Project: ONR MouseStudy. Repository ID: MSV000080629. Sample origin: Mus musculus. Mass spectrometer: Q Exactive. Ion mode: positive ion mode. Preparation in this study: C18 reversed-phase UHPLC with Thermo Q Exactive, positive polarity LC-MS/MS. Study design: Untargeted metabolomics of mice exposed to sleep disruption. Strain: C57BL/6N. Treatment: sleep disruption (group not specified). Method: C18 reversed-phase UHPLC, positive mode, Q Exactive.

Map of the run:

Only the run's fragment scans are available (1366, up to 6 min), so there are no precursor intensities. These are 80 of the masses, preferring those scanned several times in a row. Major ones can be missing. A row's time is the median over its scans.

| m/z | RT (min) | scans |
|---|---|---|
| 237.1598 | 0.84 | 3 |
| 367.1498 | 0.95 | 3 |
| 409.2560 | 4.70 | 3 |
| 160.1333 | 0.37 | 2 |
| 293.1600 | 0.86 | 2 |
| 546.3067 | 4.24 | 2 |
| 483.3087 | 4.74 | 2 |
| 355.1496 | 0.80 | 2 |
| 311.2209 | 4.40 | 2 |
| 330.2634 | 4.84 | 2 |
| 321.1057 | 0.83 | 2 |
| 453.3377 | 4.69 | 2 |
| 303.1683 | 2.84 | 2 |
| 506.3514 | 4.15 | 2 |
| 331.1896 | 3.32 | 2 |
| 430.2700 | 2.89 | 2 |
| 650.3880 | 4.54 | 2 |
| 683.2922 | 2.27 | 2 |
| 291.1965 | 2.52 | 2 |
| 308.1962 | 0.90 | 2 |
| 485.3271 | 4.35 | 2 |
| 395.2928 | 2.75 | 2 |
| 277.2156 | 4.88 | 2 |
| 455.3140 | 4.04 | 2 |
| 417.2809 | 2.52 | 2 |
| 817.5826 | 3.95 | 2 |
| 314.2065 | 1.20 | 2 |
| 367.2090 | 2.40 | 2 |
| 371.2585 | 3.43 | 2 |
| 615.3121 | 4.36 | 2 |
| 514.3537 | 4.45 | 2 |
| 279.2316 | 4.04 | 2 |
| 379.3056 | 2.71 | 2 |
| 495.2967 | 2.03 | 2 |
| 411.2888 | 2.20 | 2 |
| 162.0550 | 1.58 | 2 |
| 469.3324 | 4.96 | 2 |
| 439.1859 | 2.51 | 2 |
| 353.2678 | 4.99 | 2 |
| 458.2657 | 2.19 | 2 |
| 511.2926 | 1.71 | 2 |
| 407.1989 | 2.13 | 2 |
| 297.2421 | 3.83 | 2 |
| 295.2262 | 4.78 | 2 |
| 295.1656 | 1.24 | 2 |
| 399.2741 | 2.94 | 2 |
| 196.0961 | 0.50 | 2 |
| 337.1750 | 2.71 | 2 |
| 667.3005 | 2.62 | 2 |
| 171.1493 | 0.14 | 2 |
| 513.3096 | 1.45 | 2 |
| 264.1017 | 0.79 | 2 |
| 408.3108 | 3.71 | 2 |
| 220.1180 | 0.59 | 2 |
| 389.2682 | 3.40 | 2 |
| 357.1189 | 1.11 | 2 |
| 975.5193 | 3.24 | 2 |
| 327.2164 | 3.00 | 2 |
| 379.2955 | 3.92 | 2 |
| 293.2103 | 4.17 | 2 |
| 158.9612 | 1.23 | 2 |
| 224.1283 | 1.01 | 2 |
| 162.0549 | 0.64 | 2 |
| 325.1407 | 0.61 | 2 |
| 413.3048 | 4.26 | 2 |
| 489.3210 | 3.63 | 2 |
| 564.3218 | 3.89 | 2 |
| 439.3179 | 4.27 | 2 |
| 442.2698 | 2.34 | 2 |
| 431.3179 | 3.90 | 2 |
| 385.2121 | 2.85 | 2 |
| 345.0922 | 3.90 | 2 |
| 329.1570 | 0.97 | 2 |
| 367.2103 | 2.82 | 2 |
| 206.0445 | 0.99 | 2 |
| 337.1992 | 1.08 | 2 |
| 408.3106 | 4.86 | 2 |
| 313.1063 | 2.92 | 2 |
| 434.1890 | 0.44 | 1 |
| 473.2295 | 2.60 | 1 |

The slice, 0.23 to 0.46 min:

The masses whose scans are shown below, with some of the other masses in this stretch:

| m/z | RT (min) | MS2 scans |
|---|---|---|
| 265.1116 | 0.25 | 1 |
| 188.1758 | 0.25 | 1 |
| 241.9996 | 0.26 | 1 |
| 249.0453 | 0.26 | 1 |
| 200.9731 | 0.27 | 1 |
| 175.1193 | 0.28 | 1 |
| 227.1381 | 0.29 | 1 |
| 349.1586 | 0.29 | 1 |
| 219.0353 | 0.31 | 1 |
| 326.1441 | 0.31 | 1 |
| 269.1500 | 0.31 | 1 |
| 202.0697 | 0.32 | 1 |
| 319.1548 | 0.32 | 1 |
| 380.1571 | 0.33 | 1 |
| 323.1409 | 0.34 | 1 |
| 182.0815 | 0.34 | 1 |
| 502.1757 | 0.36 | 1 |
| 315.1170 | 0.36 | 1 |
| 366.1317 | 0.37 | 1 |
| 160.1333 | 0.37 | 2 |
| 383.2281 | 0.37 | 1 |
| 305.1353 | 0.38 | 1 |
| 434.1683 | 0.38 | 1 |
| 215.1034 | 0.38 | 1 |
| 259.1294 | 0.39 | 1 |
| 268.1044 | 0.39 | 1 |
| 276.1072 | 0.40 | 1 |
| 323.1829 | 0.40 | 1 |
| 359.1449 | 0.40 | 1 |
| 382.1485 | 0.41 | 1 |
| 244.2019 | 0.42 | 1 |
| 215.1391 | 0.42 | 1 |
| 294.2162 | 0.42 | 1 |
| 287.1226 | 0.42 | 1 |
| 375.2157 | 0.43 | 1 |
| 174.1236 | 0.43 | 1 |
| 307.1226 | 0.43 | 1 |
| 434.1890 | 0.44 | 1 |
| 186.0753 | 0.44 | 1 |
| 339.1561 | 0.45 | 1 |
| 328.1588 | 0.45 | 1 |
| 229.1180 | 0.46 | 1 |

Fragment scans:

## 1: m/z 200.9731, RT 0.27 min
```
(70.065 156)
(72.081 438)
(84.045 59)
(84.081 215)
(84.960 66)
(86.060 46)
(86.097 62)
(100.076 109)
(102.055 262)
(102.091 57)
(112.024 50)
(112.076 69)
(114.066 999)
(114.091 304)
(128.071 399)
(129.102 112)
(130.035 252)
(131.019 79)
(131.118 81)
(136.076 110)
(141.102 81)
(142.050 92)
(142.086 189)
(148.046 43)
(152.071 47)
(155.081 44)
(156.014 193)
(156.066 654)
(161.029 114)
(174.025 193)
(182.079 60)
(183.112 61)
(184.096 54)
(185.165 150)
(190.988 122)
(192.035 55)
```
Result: No annotation.

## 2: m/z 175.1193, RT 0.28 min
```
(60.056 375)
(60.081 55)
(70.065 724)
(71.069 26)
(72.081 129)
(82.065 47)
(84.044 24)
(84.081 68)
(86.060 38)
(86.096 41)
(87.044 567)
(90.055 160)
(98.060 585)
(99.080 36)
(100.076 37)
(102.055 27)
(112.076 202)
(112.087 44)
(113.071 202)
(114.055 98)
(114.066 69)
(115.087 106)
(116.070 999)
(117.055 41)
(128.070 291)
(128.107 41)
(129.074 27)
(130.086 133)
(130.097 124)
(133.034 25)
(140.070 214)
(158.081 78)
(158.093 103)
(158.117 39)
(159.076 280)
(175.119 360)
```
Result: Ion formula C6H15N4O2+; adduct and structure open. Estimated probability 1.00. Likely class: Carboxylic acids and derivatives. May be an in-source fragment.

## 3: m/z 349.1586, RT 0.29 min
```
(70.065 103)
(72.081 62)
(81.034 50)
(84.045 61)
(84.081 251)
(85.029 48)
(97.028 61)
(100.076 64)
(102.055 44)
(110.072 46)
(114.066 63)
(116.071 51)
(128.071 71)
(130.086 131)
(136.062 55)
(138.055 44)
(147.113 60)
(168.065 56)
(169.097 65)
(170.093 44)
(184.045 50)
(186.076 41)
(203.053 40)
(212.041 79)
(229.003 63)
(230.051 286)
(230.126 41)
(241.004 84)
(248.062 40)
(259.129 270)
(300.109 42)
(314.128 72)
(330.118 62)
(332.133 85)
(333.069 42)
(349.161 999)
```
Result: Losses from the precursor: NH3 to 332.133, C6H12O6 to 169.097. Best ion formula, uncertain: C14H25N2O8+. A better scan would help confirm this. Estimated probability 0.66.

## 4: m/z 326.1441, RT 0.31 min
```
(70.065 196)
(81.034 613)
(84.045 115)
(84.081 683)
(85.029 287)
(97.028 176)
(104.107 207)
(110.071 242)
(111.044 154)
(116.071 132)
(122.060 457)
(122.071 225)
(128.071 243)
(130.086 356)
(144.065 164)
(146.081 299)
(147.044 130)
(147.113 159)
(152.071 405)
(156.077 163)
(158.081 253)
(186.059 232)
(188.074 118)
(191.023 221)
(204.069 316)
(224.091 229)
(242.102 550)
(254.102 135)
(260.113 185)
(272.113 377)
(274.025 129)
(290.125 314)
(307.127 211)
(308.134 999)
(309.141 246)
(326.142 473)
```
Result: C12H24NO9+; most likely C12H23NO9 as [M+H]+. No structure assigned. Estimated probability 0.93.

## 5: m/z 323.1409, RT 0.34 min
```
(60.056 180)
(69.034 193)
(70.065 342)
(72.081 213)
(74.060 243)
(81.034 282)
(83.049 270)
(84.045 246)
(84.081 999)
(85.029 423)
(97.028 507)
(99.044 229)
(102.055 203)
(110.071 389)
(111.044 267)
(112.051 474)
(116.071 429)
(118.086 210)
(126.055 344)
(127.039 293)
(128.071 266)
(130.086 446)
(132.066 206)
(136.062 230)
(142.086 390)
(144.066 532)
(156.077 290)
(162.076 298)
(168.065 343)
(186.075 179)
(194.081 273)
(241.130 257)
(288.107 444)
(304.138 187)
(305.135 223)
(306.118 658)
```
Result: Small ions: 144.066 C6H10NO3+, 116.071 C5H10NO2+, 85.029 C4H5O2+, 84.081 C5H10N+, 70.065 C4H8N+. Possible markers: 84.081 (lysine or pipecolate immonium), 70.065 (proline immonium). Ranked ion formulas (unconfirmed): C16H23N2O3S+ 0.50. Top candidate: [M+H]+ of C16H22N2O3S.

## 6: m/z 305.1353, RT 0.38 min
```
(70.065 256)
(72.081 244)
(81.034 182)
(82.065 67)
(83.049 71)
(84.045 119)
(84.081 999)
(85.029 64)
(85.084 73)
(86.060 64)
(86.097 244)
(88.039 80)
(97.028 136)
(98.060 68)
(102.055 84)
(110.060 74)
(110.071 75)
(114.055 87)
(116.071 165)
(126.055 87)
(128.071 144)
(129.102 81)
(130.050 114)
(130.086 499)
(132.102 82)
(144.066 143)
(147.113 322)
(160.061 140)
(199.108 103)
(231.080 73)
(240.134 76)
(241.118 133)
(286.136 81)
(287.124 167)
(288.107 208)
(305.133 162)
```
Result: Losses from the precursor: H2O to 287.124. C12H21N2O7+; most likely C12H20N2O7 as [M+H]+. No structure assigned. A better scan would help confirm this. Estimated probability 0.79.

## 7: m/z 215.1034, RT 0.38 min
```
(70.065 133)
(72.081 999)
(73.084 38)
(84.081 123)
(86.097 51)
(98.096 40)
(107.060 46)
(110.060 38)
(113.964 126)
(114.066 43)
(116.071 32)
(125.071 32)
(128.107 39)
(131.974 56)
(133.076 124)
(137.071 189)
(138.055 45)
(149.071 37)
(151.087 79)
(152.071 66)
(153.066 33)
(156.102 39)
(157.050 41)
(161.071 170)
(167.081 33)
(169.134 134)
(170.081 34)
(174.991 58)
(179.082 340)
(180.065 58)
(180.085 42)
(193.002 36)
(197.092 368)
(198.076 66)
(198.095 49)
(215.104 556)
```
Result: C9H15N2O4+; most likely C9H14N2O4 as [M+H]+. No structure assigned. Estimated probability 0.90.

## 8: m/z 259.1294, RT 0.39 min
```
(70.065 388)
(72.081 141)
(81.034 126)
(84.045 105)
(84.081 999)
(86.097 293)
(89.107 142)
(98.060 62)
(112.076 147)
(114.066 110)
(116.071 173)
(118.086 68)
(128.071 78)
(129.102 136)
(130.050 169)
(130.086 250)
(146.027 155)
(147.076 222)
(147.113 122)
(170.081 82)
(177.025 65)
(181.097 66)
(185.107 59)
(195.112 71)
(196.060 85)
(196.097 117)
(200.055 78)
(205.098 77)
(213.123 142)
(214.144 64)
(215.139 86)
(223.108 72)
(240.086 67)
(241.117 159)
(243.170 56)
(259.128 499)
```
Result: C11H19N2O5+; most likely C11H18N2O5 as [M+H]+. No structure assigned. Estimated probability 0.95. Likely class: Carboxylic acids and derivatives.

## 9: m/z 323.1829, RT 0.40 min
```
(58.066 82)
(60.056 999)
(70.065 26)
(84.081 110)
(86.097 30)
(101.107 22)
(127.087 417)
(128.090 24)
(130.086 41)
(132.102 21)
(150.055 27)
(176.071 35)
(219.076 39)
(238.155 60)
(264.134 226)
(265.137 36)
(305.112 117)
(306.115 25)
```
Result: Best ion formula, uncertain: C14H23N6O3+. Estimated probability 0.58.

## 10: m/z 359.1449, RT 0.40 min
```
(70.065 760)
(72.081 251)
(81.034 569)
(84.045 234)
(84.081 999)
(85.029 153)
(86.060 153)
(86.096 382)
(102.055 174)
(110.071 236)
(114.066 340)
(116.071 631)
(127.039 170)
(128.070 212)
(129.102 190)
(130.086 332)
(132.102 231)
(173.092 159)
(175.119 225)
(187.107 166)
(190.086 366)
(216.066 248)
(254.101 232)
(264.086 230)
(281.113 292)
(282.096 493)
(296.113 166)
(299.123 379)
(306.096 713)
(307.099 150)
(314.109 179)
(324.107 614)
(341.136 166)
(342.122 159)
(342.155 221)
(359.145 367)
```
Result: Losses from the precursor: H2O to 341.136, H2O + NH3 to 324.107, C2H4O2 to 299.123. Best ion formula, uncertain: C15H23N2O8+. This spectrum alone may not be enough to confirm it. Estimated probability 0.67.

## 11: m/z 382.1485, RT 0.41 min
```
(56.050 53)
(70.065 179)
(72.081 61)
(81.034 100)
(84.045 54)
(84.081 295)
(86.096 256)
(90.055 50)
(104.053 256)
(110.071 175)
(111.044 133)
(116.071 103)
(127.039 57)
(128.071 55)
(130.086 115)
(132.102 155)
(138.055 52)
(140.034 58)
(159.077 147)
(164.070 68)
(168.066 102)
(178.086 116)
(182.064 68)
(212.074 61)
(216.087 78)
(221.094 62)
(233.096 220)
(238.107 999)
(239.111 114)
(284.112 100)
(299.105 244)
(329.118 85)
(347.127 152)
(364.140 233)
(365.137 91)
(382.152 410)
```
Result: Losses from the precursor: H2O to 364.140. Best ion formula, uncertain: C18H24NO8+. This spectrum alone may not be enough to confirm it. Estimated probability 0.51.

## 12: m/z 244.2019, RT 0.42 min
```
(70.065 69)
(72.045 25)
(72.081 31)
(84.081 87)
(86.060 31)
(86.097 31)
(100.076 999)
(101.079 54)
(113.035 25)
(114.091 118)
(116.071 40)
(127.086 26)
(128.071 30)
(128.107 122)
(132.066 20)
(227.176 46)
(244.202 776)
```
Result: C12H26N3O2+; most likely C12H25N3O2 as [M+H]+. No structure assigned. Estimated probability 0.97. Likely class: Carboxylic acids and derivatives.
Structure candidates for C12H25N3O2 [M+H]+, most likely first:
CCC(=O)NCCCCNCCCNC(C)=O (in silico), p=0.17
CCC(=O)NCCCNCCCCNC(C)=O (in silico), p=0.04
not listed, p=0.79

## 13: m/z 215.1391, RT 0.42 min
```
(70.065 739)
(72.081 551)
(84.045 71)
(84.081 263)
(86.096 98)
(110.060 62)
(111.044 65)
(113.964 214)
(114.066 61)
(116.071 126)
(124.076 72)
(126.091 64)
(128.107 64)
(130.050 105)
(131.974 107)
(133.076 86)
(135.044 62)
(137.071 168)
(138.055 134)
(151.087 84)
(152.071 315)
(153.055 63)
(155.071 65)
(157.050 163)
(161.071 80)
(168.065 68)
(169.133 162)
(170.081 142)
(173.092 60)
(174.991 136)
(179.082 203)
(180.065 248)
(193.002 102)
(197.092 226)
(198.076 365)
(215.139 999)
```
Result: Losses from the precursor: C2H7N to 170.081, CH2O2 to 169.133, C5H7NO3 to 86.096. C10H19N2O3+; most likely C10H18N2O3 as [M+H]+. No structure assigned. Estimated probability 0.78.

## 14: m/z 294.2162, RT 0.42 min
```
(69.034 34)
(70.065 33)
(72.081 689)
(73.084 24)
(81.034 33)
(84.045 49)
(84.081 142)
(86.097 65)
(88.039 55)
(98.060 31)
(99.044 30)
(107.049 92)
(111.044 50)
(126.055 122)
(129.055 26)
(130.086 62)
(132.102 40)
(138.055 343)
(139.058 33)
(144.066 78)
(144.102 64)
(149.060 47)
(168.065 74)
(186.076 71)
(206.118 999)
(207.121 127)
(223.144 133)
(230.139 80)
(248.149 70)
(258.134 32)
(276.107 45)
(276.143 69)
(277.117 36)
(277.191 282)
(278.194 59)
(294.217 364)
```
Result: C16H28N3O2+; most likely C16H27N3O2 as [M+H]+. No structure assigned. Estimated probability 0.94.
Structure candidates for C16H27N3O2 [M+H]+, most likely first:
NCCCCNCCCNC(=O)CCc1ccc(O)cc1 (in silico), p=0.17
NCCCNCCCCNC(=O)CCc1ccc(O)cc1 (in silico), p=0.05
not listed, p=0.78

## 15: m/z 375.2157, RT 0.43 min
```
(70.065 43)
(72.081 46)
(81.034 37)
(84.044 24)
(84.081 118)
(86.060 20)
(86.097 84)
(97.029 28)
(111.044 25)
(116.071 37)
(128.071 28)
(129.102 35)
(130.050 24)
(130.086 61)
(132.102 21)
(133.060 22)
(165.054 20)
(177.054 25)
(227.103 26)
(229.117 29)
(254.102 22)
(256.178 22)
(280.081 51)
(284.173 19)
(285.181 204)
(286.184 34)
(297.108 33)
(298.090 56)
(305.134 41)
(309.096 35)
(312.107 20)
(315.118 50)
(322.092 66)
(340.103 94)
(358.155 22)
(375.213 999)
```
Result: Small ions: 116.071 C5H10NO2+, 86.097 C5H12N+, 84.081 C5H10N+, 72.081 C4H10N+, 70.065 C4H8N+. Possible markers: 86.097 (leucine or isoleucine immonium), 84.081 (lysine or pipecolate immonium), 70.065 (proline immonium).

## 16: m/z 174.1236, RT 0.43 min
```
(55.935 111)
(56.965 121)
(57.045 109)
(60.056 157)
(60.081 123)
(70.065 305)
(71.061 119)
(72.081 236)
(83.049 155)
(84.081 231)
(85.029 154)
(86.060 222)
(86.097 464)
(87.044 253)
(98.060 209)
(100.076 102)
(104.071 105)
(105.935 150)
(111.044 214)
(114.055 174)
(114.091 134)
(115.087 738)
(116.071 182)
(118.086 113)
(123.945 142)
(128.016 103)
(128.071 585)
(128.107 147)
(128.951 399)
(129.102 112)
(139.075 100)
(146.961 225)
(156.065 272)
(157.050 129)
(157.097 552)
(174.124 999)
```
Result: C7H16N3O2+; most likely C7H15N3O2 as [M+H]+. No structure assigned. Estimated probability 0.80.

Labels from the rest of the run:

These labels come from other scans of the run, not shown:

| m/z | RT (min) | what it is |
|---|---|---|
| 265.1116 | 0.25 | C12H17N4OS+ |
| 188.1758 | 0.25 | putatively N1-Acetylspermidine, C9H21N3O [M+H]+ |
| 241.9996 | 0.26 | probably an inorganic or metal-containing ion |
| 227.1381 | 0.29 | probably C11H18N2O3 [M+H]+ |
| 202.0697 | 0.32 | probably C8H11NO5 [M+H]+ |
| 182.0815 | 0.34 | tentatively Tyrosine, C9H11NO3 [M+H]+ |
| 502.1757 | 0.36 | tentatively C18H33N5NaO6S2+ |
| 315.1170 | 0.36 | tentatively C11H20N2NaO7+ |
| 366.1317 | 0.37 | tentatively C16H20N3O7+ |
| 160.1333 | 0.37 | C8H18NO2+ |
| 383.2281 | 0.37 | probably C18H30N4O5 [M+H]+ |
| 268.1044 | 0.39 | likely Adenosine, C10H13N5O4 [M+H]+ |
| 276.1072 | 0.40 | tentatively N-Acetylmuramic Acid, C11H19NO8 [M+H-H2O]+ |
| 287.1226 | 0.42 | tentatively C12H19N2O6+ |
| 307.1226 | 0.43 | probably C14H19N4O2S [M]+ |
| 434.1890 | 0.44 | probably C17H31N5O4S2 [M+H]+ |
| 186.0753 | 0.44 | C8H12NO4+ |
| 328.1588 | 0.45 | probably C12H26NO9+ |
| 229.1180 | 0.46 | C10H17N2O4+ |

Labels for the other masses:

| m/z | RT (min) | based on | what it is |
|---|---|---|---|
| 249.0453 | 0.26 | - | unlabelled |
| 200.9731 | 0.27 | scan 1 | unlabelled |
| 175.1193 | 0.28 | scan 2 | C6H15N4O2+ |
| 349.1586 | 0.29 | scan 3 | tentatively C14H25N2O8+ |
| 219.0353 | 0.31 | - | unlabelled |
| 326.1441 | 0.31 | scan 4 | probably C12H23NO9 [M+H]+ |
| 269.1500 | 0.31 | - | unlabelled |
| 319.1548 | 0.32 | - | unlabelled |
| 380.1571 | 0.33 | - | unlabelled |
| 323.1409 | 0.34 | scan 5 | unlabelled |
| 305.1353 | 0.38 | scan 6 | probably C12H20N2O7 [M+H]+ |
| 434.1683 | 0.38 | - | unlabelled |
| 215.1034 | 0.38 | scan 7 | probably C9H14N2O4 [M+H]+ |
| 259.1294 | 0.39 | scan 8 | probably C11H18N2O5 [M+H]+ |
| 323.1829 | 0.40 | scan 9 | tentatively C14H23N6O3+ |
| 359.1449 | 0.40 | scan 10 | tentatively C15H23N2O8+ |
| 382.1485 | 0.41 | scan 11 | tentatively C18H24NO8+ |
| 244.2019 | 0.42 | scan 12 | probably C12H25N3O2 [M+H]+ |
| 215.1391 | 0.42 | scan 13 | probably C10H18N2O3 [M+H]+ |
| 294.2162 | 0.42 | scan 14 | probably C16H27N3O2 [M+H]+ |
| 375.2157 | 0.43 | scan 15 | unlabelled |
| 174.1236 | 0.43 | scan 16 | probably C7H15N3O2 [M+H]+ |
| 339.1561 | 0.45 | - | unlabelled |